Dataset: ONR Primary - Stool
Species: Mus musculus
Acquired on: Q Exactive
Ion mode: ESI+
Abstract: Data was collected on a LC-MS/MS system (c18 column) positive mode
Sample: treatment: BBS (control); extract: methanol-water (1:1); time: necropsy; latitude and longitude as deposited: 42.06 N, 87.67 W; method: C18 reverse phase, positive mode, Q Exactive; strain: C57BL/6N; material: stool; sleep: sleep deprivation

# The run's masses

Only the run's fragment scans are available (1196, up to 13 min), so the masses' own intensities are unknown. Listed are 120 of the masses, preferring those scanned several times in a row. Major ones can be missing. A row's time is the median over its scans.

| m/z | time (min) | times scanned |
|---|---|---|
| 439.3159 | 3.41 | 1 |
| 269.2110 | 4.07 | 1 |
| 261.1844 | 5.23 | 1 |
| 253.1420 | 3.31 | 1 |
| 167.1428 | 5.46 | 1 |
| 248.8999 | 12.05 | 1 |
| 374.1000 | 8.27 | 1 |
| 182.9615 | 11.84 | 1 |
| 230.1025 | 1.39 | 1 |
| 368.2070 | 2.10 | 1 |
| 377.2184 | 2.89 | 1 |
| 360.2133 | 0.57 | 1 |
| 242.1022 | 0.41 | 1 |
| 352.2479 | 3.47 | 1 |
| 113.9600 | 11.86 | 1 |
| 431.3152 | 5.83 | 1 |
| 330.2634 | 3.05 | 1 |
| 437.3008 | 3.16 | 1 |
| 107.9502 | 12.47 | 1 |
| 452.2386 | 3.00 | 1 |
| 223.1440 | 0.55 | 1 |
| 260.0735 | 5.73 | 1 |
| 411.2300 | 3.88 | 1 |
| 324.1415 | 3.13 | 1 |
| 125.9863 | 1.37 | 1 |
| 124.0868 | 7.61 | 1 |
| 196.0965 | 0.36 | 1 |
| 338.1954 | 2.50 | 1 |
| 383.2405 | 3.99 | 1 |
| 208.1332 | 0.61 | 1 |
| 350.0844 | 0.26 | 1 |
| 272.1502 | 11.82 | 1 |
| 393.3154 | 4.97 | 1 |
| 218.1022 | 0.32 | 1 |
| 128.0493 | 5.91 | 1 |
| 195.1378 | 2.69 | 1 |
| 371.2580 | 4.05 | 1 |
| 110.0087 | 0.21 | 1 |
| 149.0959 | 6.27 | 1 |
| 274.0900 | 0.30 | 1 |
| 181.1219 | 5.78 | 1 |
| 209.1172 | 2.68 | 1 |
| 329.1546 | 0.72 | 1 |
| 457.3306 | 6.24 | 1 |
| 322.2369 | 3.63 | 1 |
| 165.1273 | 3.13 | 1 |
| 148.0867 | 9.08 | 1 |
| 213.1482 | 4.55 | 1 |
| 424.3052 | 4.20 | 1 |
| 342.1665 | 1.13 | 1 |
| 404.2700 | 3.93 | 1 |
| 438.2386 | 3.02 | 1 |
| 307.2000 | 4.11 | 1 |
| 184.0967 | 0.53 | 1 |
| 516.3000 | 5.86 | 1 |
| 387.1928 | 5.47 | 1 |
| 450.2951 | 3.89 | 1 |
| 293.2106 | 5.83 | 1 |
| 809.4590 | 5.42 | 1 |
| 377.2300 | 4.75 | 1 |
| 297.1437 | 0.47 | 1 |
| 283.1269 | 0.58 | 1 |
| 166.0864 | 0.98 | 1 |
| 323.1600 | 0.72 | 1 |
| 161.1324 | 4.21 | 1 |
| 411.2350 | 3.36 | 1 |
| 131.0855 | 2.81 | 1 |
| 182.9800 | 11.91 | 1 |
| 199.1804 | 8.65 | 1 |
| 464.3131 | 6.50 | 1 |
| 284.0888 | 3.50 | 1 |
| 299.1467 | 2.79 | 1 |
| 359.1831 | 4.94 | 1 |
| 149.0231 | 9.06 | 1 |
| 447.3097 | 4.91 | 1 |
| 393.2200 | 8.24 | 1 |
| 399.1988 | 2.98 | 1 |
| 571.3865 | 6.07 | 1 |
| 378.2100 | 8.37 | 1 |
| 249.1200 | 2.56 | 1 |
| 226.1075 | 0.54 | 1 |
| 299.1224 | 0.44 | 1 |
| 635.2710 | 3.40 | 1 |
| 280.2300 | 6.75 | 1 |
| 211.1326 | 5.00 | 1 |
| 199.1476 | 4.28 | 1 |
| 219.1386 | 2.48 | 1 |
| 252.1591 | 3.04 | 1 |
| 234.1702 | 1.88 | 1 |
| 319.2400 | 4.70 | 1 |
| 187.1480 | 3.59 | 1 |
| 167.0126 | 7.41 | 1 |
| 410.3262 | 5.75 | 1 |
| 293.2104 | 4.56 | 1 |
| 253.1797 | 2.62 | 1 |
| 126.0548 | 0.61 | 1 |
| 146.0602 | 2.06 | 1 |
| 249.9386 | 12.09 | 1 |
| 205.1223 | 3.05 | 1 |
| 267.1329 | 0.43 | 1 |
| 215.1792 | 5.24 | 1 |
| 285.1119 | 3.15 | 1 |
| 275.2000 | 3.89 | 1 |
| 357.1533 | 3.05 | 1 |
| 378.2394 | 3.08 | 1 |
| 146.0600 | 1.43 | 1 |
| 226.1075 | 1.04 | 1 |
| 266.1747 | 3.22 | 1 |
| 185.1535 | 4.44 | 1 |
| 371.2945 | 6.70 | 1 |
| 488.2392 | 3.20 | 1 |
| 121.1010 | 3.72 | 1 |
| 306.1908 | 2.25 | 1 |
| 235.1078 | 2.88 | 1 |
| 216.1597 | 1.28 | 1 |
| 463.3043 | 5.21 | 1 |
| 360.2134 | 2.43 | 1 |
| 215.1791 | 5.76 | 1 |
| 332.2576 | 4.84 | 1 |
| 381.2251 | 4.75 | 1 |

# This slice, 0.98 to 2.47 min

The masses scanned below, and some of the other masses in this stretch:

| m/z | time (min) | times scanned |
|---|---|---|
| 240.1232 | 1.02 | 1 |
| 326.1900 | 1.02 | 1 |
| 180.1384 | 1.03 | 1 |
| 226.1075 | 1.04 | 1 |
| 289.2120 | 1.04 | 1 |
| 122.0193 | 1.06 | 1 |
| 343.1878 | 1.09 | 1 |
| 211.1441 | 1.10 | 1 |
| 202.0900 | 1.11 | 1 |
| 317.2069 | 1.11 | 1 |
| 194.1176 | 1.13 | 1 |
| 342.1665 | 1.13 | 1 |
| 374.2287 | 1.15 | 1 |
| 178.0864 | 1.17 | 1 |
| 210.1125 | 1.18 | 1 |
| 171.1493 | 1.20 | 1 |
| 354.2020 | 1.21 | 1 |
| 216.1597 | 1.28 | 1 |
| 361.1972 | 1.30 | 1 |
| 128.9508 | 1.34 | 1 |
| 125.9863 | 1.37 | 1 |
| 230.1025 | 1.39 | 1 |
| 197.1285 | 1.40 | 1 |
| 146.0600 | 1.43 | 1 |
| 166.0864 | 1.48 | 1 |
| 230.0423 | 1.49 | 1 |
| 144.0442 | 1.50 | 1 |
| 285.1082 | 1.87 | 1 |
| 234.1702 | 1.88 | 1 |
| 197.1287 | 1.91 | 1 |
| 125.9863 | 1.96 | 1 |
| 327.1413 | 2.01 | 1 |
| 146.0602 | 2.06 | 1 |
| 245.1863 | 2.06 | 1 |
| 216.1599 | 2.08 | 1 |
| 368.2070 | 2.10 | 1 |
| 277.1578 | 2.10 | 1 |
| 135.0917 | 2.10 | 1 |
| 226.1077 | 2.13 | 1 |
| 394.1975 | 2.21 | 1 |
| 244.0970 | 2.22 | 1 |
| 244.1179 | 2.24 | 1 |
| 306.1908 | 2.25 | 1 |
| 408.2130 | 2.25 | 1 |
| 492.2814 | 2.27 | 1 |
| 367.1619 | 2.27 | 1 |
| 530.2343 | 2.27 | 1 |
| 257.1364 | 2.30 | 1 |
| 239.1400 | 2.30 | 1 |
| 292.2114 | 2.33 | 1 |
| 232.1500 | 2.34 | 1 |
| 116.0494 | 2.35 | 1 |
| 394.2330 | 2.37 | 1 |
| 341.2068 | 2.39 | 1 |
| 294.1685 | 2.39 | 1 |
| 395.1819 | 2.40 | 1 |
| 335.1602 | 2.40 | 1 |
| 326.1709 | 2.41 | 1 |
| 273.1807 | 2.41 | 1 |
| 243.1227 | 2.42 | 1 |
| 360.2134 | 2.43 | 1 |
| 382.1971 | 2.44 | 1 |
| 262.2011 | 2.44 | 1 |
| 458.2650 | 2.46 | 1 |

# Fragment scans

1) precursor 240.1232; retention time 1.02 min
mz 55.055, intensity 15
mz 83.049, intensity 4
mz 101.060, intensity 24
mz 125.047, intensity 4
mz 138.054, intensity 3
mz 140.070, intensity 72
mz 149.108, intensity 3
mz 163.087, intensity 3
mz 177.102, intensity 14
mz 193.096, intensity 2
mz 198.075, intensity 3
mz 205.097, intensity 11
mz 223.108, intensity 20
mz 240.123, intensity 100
Tentative composition C12H18NO4+. Confidence 0.55.
Peak formulas, by exact mass:
m/z 55.055 C4H7+
m/z 83.049 C5H7O+
m/z 101.060 C5H9O2+
m/z 140.070 C7H10NO2+
m/z 240.123 C12H18NO4+ (precursor)

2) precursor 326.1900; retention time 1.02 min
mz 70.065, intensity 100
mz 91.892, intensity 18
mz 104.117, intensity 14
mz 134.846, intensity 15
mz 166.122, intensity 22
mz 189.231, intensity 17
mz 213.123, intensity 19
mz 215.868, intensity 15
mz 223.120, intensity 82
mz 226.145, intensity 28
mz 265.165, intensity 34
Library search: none. Formula: undetermined. Small ions: 166.122 C10H16NO+, 70.065 C4H8N+. Commonly read as 70.065 (proline immonium), though other structures fit.

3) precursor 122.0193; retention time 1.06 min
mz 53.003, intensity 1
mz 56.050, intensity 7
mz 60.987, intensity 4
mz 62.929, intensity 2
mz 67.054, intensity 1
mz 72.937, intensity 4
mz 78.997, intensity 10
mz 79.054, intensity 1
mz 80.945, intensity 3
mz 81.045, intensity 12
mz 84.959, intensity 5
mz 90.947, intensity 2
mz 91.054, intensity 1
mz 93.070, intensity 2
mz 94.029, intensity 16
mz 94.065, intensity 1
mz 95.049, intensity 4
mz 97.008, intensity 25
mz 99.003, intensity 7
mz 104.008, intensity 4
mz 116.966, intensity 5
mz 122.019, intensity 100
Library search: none. Formula: undetermined. Neutral losses: H2O to 104.008.

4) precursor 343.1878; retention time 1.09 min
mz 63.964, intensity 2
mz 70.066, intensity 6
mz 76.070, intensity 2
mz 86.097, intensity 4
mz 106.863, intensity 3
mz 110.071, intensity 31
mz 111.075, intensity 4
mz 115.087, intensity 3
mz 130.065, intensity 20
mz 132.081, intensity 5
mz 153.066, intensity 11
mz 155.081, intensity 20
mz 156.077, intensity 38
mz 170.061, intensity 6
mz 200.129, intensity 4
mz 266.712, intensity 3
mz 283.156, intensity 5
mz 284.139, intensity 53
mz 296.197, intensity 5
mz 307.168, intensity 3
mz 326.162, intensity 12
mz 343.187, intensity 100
Tentatively NC(N)=NCCCC1NC(=O)C(Cc2c[nH]c3ccccc23)NC1=O or a related isomer (C17H22N6O2, [M+H]+). Confidence 0.52. Class: Indoles and derivatives.
Peak formulas, by exact mass:
m/z 70.066 C4H8N+
m/z 86.097 C5H12N+
m/z 110.071 C5H8N3+
m/z 115.087 C5H11N2O+
m/z 130.065 C9H8N+
m/z 132.081 C9H10N+
m/z 153.066 C7H9N2O2+
m/z 155.081 C7H11N2O2+
m/z 156.077 C6H10N3O2+
m/z 170.061 C11H8NO+
m/z 283.156 C16H19N4O+
m/z 284.139 C16H18N3O2+
m/z 326.162 C17H20N5O2+
m/z 343.187 C17H23N6O2+ (precursor)

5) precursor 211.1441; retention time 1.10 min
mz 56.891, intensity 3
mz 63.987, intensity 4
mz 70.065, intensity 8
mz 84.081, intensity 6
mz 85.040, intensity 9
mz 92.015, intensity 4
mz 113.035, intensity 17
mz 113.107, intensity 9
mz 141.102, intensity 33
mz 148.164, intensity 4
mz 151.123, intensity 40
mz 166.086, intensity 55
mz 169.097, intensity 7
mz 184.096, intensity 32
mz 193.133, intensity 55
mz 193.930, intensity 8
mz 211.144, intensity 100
The ion is C11H19N2O2+. Confidence 0.98.
Peak formulas, by exact mass:
m/z 70.065 C4H8N+
m/z 84.081 C5H10N+
m/z 85.040 C3H5N2O+
m/z 113.035 C4H5N2O2+
m/z 113.107 C6H13N2+
m/z 141.102 C7H13N2O+
m/z 151.123 C9H15N2+
m/z 166.086 C9H12NO2+
m/z 169.097 C8H13N2O2+
m/z 193.133 C11H17N2O+
m/z 211.144 C11H19N2O2+ (precursor)

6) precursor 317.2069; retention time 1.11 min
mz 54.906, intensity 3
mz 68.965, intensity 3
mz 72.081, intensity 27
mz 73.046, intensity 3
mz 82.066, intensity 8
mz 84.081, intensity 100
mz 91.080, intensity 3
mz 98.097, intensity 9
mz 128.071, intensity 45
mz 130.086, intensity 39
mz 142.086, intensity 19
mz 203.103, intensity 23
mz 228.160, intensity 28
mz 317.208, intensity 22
C15H29N2O5+; most likely C15H28N2O5 as [M+H]+. No structure assigned. Confidence 0.86. Class: Carboxylic acids and derivatives.
Peak formulas, by exact mass:
m/z 72.081 C4H10N+
m/z 82.066 C5H8N+
m/z 84.081 C5H10N+
m/z 98.097 C6H12N+
m/z 128.071 C6H10NO2+
m/z 130.086 C6H12NO2+
m/z 142.086 C7H12NO2+
m/z 203.103 C8H15N2O4+
m/z 228.160 C12H22NO3+
m/z 317.208 C15H29N2O5+ (precursor)

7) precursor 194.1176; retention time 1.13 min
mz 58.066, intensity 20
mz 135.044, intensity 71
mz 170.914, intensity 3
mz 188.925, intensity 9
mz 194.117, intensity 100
Tentatively (4-carboxyphenyl)methyl-trimethylazanium, C[N+](C)(C)Cc1ccc(C(=O)O)cc1 or a related isomer (C11H16NO2, [M]+). Confidence 0.52.
Peak formulas, by exact mass:
m/z 58.066 C3H8N+
m/z 135.044 C8H7O2+
m/z 194.117 C11H16NO2+ (precursor)
Chance of each structure for C11H16NO2 [M]+:
(4-carboxyphenyl)methyl-trimethylazanium, C[N+](C)(C)Cc1ccc(C(=O)O)cc1 0.50
(3-carboxyphenyl)methyl-trimethylazanium, C[N+](C)(C)Cc1cccc(C(=O)O)c1 0.06
not listed 0.44

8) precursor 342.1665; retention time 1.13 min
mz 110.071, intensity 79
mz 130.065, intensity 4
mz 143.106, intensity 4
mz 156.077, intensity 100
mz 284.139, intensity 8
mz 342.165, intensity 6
Tentative composition C15H24N3O6+. A better scan would help confirm this. Confidence 0.68.
Peak formulas, by exact mass:
m/z 110.071 C5H8N3+
m/z 130.065 C9H8N+
m/z 156.077 C6H10N3O2+
m/z 342.165 C15H24N3O6+ (precursor)

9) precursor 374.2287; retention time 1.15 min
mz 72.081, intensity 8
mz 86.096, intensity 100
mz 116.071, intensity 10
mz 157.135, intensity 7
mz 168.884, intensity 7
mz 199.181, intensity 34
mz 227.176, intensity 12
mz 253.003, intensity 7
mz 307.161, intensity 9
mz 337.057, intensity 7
C17H32N3O6+; most likely C17H31N3O6 as [M+H]+. No structure assigned. Confidence 0.95.
Peak formulas, by exact mass:
m/z 72.081 C4H10N+
m/z 86.096 C5H12N+
m/z 116.071 C5H10NO2+
m/z 199.181 C11H23N2O+
m/z 227.176 C12H23N2O2+
Chance of each structure for C17H31N3O6 [M+H]+:
Ile-Ile-Glu, CCC(C)C(N)C(=O)NC(C(=O)NC(CCC(=O)O)C(=O)O)C(C)CC 0.06
Leu-Leu-Glu, CC(C)CC(N)C(=O)NC(CC(C)C)C(=O)NC(CCC(=O)O)C(=O)O 0.06
Ile-Leu-Glu, CCC(C)C(N)C(=O)NC(CC(C)C)C(=O)NC(CCC(=O)O)C(=O)O 0.05
not listed 0.83

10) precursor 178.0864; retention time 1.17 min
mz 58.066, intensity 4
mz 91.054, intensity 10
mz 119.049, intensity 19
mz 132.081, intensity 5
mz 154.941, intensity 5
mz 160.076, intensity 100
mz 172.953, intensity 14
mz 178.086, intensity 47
[M+H]+ of C10H11NO2, probably 5-Hydroxytryptophol, OCCc1c[nH]c2ccc(O)cc12. Confidence 0.74.
Peak formulas, by exact mass:
m/z 91.054 C7H7+
m/z 119.049 C8H7O+
m/z 132.081 C9H10N+
m/z 160.076 C10H10NO+
m/z 178.086 C10H12NO2+ (precursor)
Chance of each structure for C10H11NO2 [M+H]+:
5-Hydroxytryptophol, OCCc1c[nH]c2ccc(O)cc12 0.74
not listed 0.26

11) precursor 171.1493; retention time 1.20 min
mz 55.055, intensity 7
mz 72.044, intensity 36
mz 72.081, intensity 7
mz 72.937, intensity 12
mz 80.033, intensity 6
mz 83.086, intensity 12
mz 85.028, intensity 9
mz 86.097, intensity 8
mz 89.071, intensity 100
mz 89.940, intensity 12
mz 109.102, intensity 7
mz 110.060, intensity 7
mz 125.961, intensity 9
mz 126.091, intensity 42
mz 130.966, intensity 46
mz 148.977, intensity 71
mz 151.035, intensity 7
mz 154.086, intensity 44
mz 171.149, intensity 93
[M+H]+ of C9H18N2O; best candidate, uncertain: 3-Cyclohexyl-1,1-dimethylurea, CN(C)C(=O)NC1CCCCC1. Confidence 0.56.
Peak formulas, by exact mass:
m/z 55.055 C4H7+
m/z 72.044 C3H6NO+
m/z 72.081 C4H10N+
m/z 83.086 C6H11+
m/z 86.097 C5H12N+
m/z 89.071 C3H9N2O+
m/z 109.102 C8H13+
m/z 126.091 C7H12NO+
m/z 171.149 C9H19N2O+ (precursor)
Chance of each structure for C9H18N2O [M+H]+:
3-Cyclohexyl-1,1-dimethylurea, CN(C)C(=O)NC1CCCCC1 0.56
not listed 0.44

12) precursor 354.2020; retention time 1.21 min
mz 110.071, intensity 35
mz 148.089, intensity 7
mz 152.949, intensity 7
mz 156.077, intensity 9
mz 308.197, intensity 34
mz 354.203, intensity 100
C17H28N3O5+; most likely C17H27N3O5 as [M+H]+. No structure assigned. Confidence 0.89.
Peak formulas, by exact mass:
m/z 110.071 C5H8N3+
m/z 148.089 C10H12O+•
m/z 156.077 C6H10N3O2+
m/z 308.197 C16H26N3O3+
m/z 354.203 C17H28N3O5+ (precursor)
Chance of each structure for C17H27N3O5 [M+H]+:
O=C(O)CCCCCCCCCC(=O)NC(Cc1cnc[nH]1)C(=O)O (in silico) 0.19
not listed 0.81

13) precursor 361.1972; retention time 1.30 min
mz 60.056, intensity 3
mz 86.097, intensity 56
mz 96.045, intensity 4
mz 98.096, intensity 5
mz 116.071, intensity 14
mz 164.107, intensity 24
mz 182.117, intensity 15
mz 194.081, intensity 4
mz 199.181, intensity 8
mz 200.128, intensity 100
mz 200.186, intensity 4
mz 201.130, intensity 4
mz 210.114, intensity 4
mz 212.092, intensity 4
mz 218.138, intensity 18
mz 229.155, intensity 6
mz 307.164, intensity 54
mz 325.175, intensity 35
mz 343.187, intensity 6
C16H29N2O7+; most likely C16H28N2O7 as [M+H]+. No structure assigned. Confidence 0.77. Class: Carboxylic acids and derivatives.
Peak formulas, by exact mass:
m/z 86.097 C5H12N+
m/z 98.096 C6H12N+
m/z 116.071 C5H10NO2+
m/z 164.107 C10H14NO+
m/z 182.117 C10H16NO2+
m/z 194.081 C10H12NO3+
m/z 199.181 C11H23N2O+
m/z 200.128 C10H18NO3+
m/z 212.092 C10H14NO4+
m/z 218.138 C10H20NO4+
m/z 229.155 C11H21N2O3+
m/z 307.164 C16H23N2O4+
m/z 325.175 C16H25N2O5+
m/z 343.187 C16H27N2O6+

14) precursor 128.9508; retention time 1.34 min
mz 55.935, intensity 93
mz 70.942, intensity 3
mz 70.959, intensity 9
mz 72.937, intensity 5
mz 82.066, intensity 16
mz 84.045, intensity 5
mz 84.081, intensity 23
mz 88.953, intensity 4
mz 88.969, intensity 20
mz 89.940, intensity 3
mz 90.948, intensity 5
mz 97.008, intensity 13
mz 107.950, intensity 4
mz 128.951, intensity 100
Likely inorganic or metal-containing ion. Confidence 0.80.

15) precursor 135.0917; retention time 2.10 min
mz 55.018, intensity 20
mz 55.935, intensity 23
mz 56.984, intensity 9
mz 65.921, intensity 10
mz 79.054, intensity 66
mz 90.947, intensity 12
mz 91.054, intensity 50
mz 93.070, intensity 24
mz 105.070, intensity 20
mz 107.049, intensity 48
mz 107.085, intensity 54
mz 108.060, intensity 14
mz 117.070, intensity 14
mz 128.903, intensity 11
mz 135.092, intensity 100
The ion is C8H11N2+.

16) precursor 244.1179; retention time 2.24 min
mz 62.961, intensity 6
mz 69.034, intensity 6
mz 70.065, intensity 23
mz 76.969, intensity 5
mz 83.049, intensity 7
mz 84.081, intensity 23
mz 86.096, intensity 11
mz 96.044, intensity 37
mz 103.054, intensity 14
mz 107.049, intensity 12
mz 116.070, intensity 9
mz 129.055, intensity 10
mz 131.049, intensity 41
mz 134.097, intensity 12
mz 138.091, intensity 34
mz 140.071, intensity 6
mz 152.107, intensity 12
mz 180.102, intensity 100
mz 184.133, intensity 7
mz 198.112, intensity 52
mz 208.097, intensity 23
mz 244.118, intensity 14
The ion is C11H18NO5+. Confidence 1.00.
Peak formulas, by exact mass:
m/z 69.034 C4H5O+
m/z 70.065 C4H8N+
m/z 83.049 C5H7O+
m/z 84.081 C5H10N+
m/z 86.096 C5H12N+
m/z 96.044 C5H6NO+
m/z 103.054 C8H7+
m/z 107.049 C7H7O+
m/z 116.070 C5H10NO2+
m/z 129.055 C6H9O3+
m/z 131.049 C9H7O+
m/z 134.097 C9H12N+
m/z 138.091 C8H12NO+
m/z 140.071 C7H10NO2+
m/z 152.107 C9H14NO+
m/z 180.102 C10H14NO2+
m/z 198.112 C10H16NO3+
m/z 208.097 C11H14NO3+
m/z 244.118 C11H18NO5+ (precursor)
Chance of each structure for C11H17NO5 [M+H]+:
1-(4-carboxybutanoylamino)cyclopentane-1-carboxylic acid, O=C(O)CCCC(=O)NC1(C(=O)O)CCCC1 0.27
not listed 0.73

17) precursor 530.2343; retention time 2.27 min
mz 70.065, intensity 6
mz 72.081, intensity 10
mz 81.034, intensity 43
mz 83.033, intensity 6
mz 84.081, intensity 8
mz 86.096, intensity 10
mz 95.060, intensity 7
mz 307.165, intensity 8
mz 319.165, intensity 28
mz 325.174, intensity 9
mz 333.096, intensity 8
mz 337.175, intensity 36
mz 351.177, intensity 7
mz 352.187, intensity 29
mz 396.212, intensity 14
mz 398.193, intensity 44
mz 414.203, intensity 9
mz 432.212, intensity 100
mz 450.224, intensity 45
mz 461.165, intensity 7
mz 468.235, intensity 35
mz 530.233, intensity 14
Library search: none. Tentative formulas, best first: C23H36N3O11+, score 0.10. Neutral losses: C5H8O4 to 398.193. Small ions: 95.060 C5H7N2+, 86.096 C5H12N+, 84.081 C5H10N+, 81.034 C5H5O+, 72.081 C4H10N+, 70.065 C4H8N+.

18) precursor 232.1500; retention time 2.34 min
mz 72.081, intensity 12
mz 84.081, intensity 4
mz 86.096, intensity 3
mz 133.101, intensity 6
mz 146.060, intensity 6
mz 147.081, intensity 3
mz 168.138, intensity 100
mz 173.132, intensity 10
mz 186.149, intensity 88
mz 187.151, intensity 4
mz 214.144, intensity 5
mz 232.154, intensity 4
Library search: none. Formula: undetermined. Small ions: 72.081 C4H10N+.

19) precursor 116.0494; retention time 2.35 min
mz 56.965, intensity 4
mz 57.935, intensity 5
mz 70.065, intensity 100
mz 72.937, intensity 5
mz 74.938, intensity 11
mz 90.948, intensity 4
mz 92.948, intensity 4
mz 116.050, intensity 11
Tentative composition C8H6N+. May be an in-source fragment. Some main peaks are unassigned, so the spectrum may be mixed.

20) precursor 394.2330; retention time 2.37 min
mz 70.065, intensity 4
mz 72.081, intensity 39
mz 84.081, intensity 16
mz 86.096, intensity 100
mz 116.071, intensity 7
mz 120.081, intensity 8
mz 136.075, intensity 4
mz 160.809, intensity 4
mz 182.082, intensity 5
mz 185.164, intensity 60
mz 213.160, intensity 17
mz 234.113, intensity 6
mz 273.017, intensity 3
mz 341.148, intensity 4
Tentatively Leu-Val-Tyr, CC(C)CC(N)C(=O)NC(C(=O)NC(Cc1ccc(O)cc1)C(=O)O)C(C)C or a related isomer (C20H31N3O5, [M+H]+). Confidence 0.52. Class: Polypeptides.
Peak formulas, by exact mass:
m/z 72.081 C4H10N+
m/z 84.081 C5H10N+
m/z 86.096 C5H12N+
m/z 116.071 C5H10NO2+
m/z 120.081 C8H10N+
m/z 182.082 C9H12NO3+
m/z 185.164 C10H21N2O+
m/z 213.160 C11H21N2O2+
m/z 234.113 C13H16NO3+
Chance of each structure for C20H31N3O5 [M+H]+:
Leu-Val-Tyr, CC(C)CC(N)C(=O)NC(C(=O)NC(Cc1ccc(O)cc1)C(=O)O)C(C)C 0.41
Ile-Val-Tyr, CCC(C)C(N)C(=O)NC(C(=O)NC(Cc1ccc(O)cc1)C(=O)O)C(C)C 0.12
not listed 0.47

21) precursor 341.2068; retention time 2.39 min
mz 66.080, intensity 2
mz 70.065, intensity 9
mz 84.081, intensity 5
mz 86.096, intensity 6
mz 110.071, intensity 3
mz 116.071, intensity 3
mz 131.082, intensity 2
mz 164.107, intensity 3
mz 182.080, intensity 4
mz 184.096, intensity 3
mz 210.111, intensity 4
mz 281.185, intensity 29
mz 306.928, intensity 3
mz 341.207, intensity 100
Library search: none. Tentative formulas, best first: C17H29N2O5+, score 0.72. Top candidate: [M+H]+ of C17H28N2O5. Assuming C17H29N2O5+: fragments: 281.185 C15H25N2O3+, 184.096 C9H14NO3+, 182.080 C9H12NO3+, 164.107 C10H14NO+, 131.082 C5H11N2O2+, 116.071 C5H10NO2+, 86.096 C5H12N+, 84.081 C5H10N+, 70.065 C4H8N+.

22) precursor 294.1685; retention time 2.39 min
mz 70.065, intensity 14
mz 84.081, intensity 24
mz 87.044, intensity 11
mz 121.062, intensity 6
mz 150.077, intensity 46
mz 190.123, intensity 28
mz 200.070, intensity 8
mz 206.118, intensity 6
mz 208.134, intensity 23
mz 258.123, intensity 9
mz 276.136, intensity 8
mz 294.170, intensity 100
Tentative composition C16H24NO4+. A better scan would help confirm this. Confidence 0.76.
Peak formulas, by exact mass:
m/z 70.065 C4H8N+
m/z 84.081 C5H10N+
m/z 87.044 C4H7O2+
m/z 190.123 C12H16NO+
m/z 206.118 C12H16NO2+
m/z 208.134 C12H18NO2+
m/z 276.136 C16H20O4+•
m/z 294.170 C16H24NO4+ (precursor)

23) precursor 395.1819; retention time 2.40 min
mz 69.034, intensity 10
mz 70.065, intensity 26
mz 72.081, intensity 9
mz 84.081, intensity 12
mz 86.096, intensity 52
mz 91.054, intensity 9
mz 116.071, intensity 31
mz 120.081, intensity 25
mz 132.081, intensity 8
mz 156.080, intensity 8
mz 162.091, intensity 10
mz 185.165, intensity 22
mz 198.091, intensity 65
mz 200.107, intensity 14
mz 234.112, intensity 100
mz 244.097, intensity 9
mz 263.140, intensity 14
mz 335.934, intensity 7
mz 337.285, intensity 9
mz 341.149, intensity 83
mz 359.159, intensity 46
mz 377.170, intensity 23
The ion is C19H27N2O7+. Confidence 0.92. Class: Carboxylic acids and derivatives.
Peak formulas, by exact mass:
m/z 69.034 C4H5O+
m/z 70.065 C4H8N+
m/z 72.081 C4H10N+
m/z 84.081 C5H10N+
m/z 86.096 C5H12N+
m/z 91.054 C7H7+
m/z 116.071 C5H10NO2+
m/z 120.081 C8H10N+
m/z 132.081 C9H10N+
m/z 156.080 C11H10N+
m/z 162.091 C10H12NO+
m/z 185.165 C10H21N2O+
m/z 198.091 C13H12NO+
m/z 200.107 C13H14NO+
m/z 234.112 C13H16NO3+
m/z 244.097 C14H14NO3+
m/z 263.140 C14H19N2O3+
m/z 341.149 C19H21N2O4+
m/z 359.159 C19H23N2O5+
m/z 377.170 C19H25N2O6+

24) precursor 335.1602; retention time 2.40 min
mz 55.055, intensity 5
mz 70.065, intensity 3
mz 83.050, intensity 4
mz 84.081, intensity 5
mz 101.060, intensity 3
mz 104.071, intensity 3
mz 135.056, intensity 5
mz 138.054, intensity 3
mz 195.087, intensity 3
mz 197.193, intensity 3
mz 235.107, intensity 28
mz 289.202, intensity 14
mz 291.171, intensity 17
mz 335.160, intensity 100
Tentative composition C17H23N2O5+. A better scan would help confirm this. Confidence 0.67.
Peak formulas, by exact mass:
m/z 55.055 C4H7+
m/z 70.065 C4H8N+
m/z 83.050 C5H7O+
m/z 84.081 C5H10N+
m/z 101.060 C5H9O2+
m/z 104.071 C4H10NO2+
m/z 135.056 C7H7N2O+
m/z 235.107 C12H15N2O3+
m/z 291.171 C16H23N2O3+
m/z 335.160 C17H23N2O5+ (precursor)

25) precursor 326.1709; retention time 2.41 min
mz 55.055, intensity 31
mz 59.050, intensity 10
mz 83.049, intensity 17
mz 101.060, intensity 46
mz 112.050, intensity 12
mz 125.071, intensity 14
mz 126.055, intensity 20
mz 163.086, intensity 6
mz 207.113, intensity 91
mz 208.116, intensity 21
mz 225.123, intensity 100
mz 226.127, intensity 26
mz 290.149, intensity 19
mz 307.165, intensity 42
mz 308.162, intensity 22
Tentative composition C15H24N3O5+. A better scan would help confirm this. Confidence 0.73.
Peak formulas, by exact mass:
m/z 55.055 C4H7+
m/z 59.050 C3H7O+
m/z 83.049 C5H7O+
m/z 101.060 C5H9O2+
m/z 112.050 C4H6N3O+
m/z 125.071 C6H9N2O+
m/z 126.055 C6H8NO2+
m/z 163.086 C9H11N2O+
m/z 207.113 C11H15N2O2+
m/z 225.123 C11H17N2O3+
m/z 290.149 C15H20N3O3+
Chance of each structure for C15H23N3O5 [M+H]+:
O=C(O)CCCCCCCC(=O)NC(Cc1cnc[nH]1)C(=O)O (in silico) 0.10
not listed 0.90

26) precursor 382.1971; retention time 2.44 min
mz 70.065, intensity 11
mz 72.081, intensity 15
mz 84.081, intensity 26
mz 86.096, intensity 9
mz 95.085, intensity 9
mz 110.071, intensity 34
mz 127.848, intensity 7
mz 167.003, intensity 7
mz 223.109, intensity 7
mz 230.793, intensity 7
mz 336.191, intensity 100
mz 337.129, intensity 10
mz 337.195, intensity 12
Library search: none. Tentative formulas, best first: C18H28N3O6+, score 0.71. Top candidate: [M+H]+ of C18H27N3O6. Assuming C18H28N3O6+: peaks explained: 336.191 C17H26N3O4+, 110.071 C5H8N3+, 95.085 C7H11+, 86.096 C5H12N+, 84.081 C5H10N+, 72.081 C4H10N+, 70.065 C4H8N+. Neutral losses: CH2O2 to 336.191.

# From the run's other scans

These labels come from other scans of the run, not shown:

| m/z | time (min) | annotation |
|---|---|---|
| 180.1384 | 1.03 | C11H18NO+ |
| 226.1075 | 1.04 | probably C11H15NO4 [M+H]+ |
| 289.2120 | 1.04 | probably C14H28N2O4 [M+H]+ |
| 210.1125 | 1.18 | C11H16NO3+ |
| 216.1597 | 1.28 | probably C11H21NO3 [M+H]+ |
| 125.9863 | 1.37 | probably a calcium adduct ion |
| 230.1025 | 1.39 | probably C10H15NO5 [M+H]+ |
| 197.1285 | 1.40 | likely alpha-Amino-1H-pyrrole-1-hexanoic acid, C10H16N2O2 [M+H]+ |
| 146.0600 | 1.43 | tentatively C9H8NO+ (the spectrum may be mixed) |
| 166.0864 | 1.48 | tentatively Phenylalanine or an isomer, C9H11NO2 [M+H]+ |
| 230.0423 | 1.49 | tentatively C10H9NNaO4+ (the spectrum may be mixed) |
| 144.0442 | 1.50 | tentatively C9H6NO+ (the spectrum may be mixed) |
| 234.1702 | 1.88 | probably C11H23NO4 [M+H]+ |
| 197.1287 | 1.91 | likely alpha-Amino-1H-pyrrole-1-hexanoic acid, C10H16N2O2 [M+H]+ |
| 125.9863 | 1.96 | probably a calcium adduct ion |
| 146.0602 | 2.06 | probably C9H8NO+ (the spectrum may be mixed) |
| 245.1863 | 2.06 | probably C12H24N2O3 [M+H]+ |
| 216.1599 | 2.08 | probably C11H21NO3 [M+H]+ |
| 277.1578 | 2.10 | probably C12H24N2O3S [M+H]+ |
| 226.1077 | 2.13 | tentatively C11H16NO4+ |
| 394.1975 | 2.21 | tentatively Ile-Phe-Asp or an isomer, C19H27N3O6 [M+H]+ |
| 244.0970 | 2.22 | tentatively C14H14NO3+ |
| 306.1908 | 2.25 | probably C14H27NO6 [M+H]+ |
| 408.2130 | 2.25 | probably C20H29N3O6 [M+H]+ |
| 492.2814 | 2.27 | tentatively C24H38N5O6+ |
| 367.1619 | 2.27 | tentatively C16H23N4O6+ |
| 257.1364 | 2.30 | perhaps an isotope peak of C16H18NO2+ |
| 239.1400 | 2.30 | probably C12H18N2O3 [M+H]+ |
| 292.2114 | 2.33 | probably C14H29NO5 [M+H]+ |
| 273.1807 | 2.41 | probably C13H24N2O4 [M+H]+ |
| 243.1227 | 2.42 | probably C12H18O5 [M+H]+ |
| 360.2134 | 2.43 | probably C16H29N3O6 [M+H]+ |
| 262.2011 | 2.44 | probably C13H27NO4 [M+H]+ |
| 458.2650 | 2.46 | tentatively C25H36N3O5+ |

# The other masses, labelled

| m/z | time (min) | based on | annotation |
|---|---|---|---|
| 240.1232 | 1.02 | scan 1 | tentatively C12H18NO4+ |
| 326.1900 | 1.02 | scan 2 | no label |
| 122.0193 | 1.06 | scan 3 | no label |
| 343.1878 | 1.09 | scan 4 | tentatively NC(N)=NCCCC1NC(=O)C(Cc2c[nH]c3ccccc23)NC1=O or an isomer, C17H22N6O2 [M+H]+ |
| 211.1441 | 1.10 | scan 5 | C11H19N2O2+ |
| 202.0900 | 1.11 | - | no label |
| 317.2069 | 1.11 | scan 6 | probably C15H28N2O5 [M+H]+ |
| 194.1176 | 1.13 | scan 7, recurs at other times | tentatively (4-carboxyphenyl)methyl-trimethylazanium or an isomer, C11H16NO2 [M]+, usually a lab contaminant (perhaps background, or a peak's tail) |
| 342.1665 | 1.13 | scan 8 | tentatively C15H24N3O6+ |
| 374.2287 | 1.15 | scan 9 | probably C17H31N3O6 [M+H]+ |
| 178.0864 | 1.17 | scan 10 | likely 5-Hydroxytryptophol, C10H11NO2 [M+H]+ |
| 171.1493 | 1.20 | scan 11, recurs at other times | tentatively 3-Cyclohexyl-1,1-dimethylurea, C9H18N2O [M+H]+ (perhaps background, or a peak's tail) |
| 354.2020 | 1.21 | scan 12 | probably C17H27N3O5 [M+H]+ |
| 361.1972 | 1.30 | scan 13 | probably C16H28N2O7 [M+H]+ |
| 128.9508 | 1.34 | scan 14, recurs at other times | probably an inorganic or metal-containing ion (perhaps background, or a peak's tail) |
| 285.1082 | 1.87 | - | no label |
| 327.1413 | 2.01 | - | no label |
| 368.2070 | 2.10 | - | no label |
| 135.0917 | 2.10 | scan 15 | probably C8H11N2+ |
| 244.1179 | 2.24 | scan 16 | C11H18NO5+ |
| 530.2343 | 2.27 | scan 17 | no label |
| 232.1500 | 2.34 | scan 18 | no label |
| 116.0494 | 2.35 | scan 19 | tentatively C8H6N+ (the spectrum may be mixed) |
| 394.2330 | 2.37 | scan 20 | tentatively Leu-Val-Tyr or an isomer, C20H31N3O5 [M+H]+ |
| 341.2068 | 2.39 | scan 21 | no label |
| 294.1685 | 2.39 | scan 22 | tentatively C16H24NO4+ |
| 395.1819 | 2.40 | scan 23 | C19H27N2O7+ |
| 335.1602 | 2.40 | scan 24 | tentatively C17H23N2O5+ |
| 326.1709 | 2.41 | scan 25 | tentatively C15H24N3O5+ |
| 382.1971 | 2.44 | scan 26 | no label |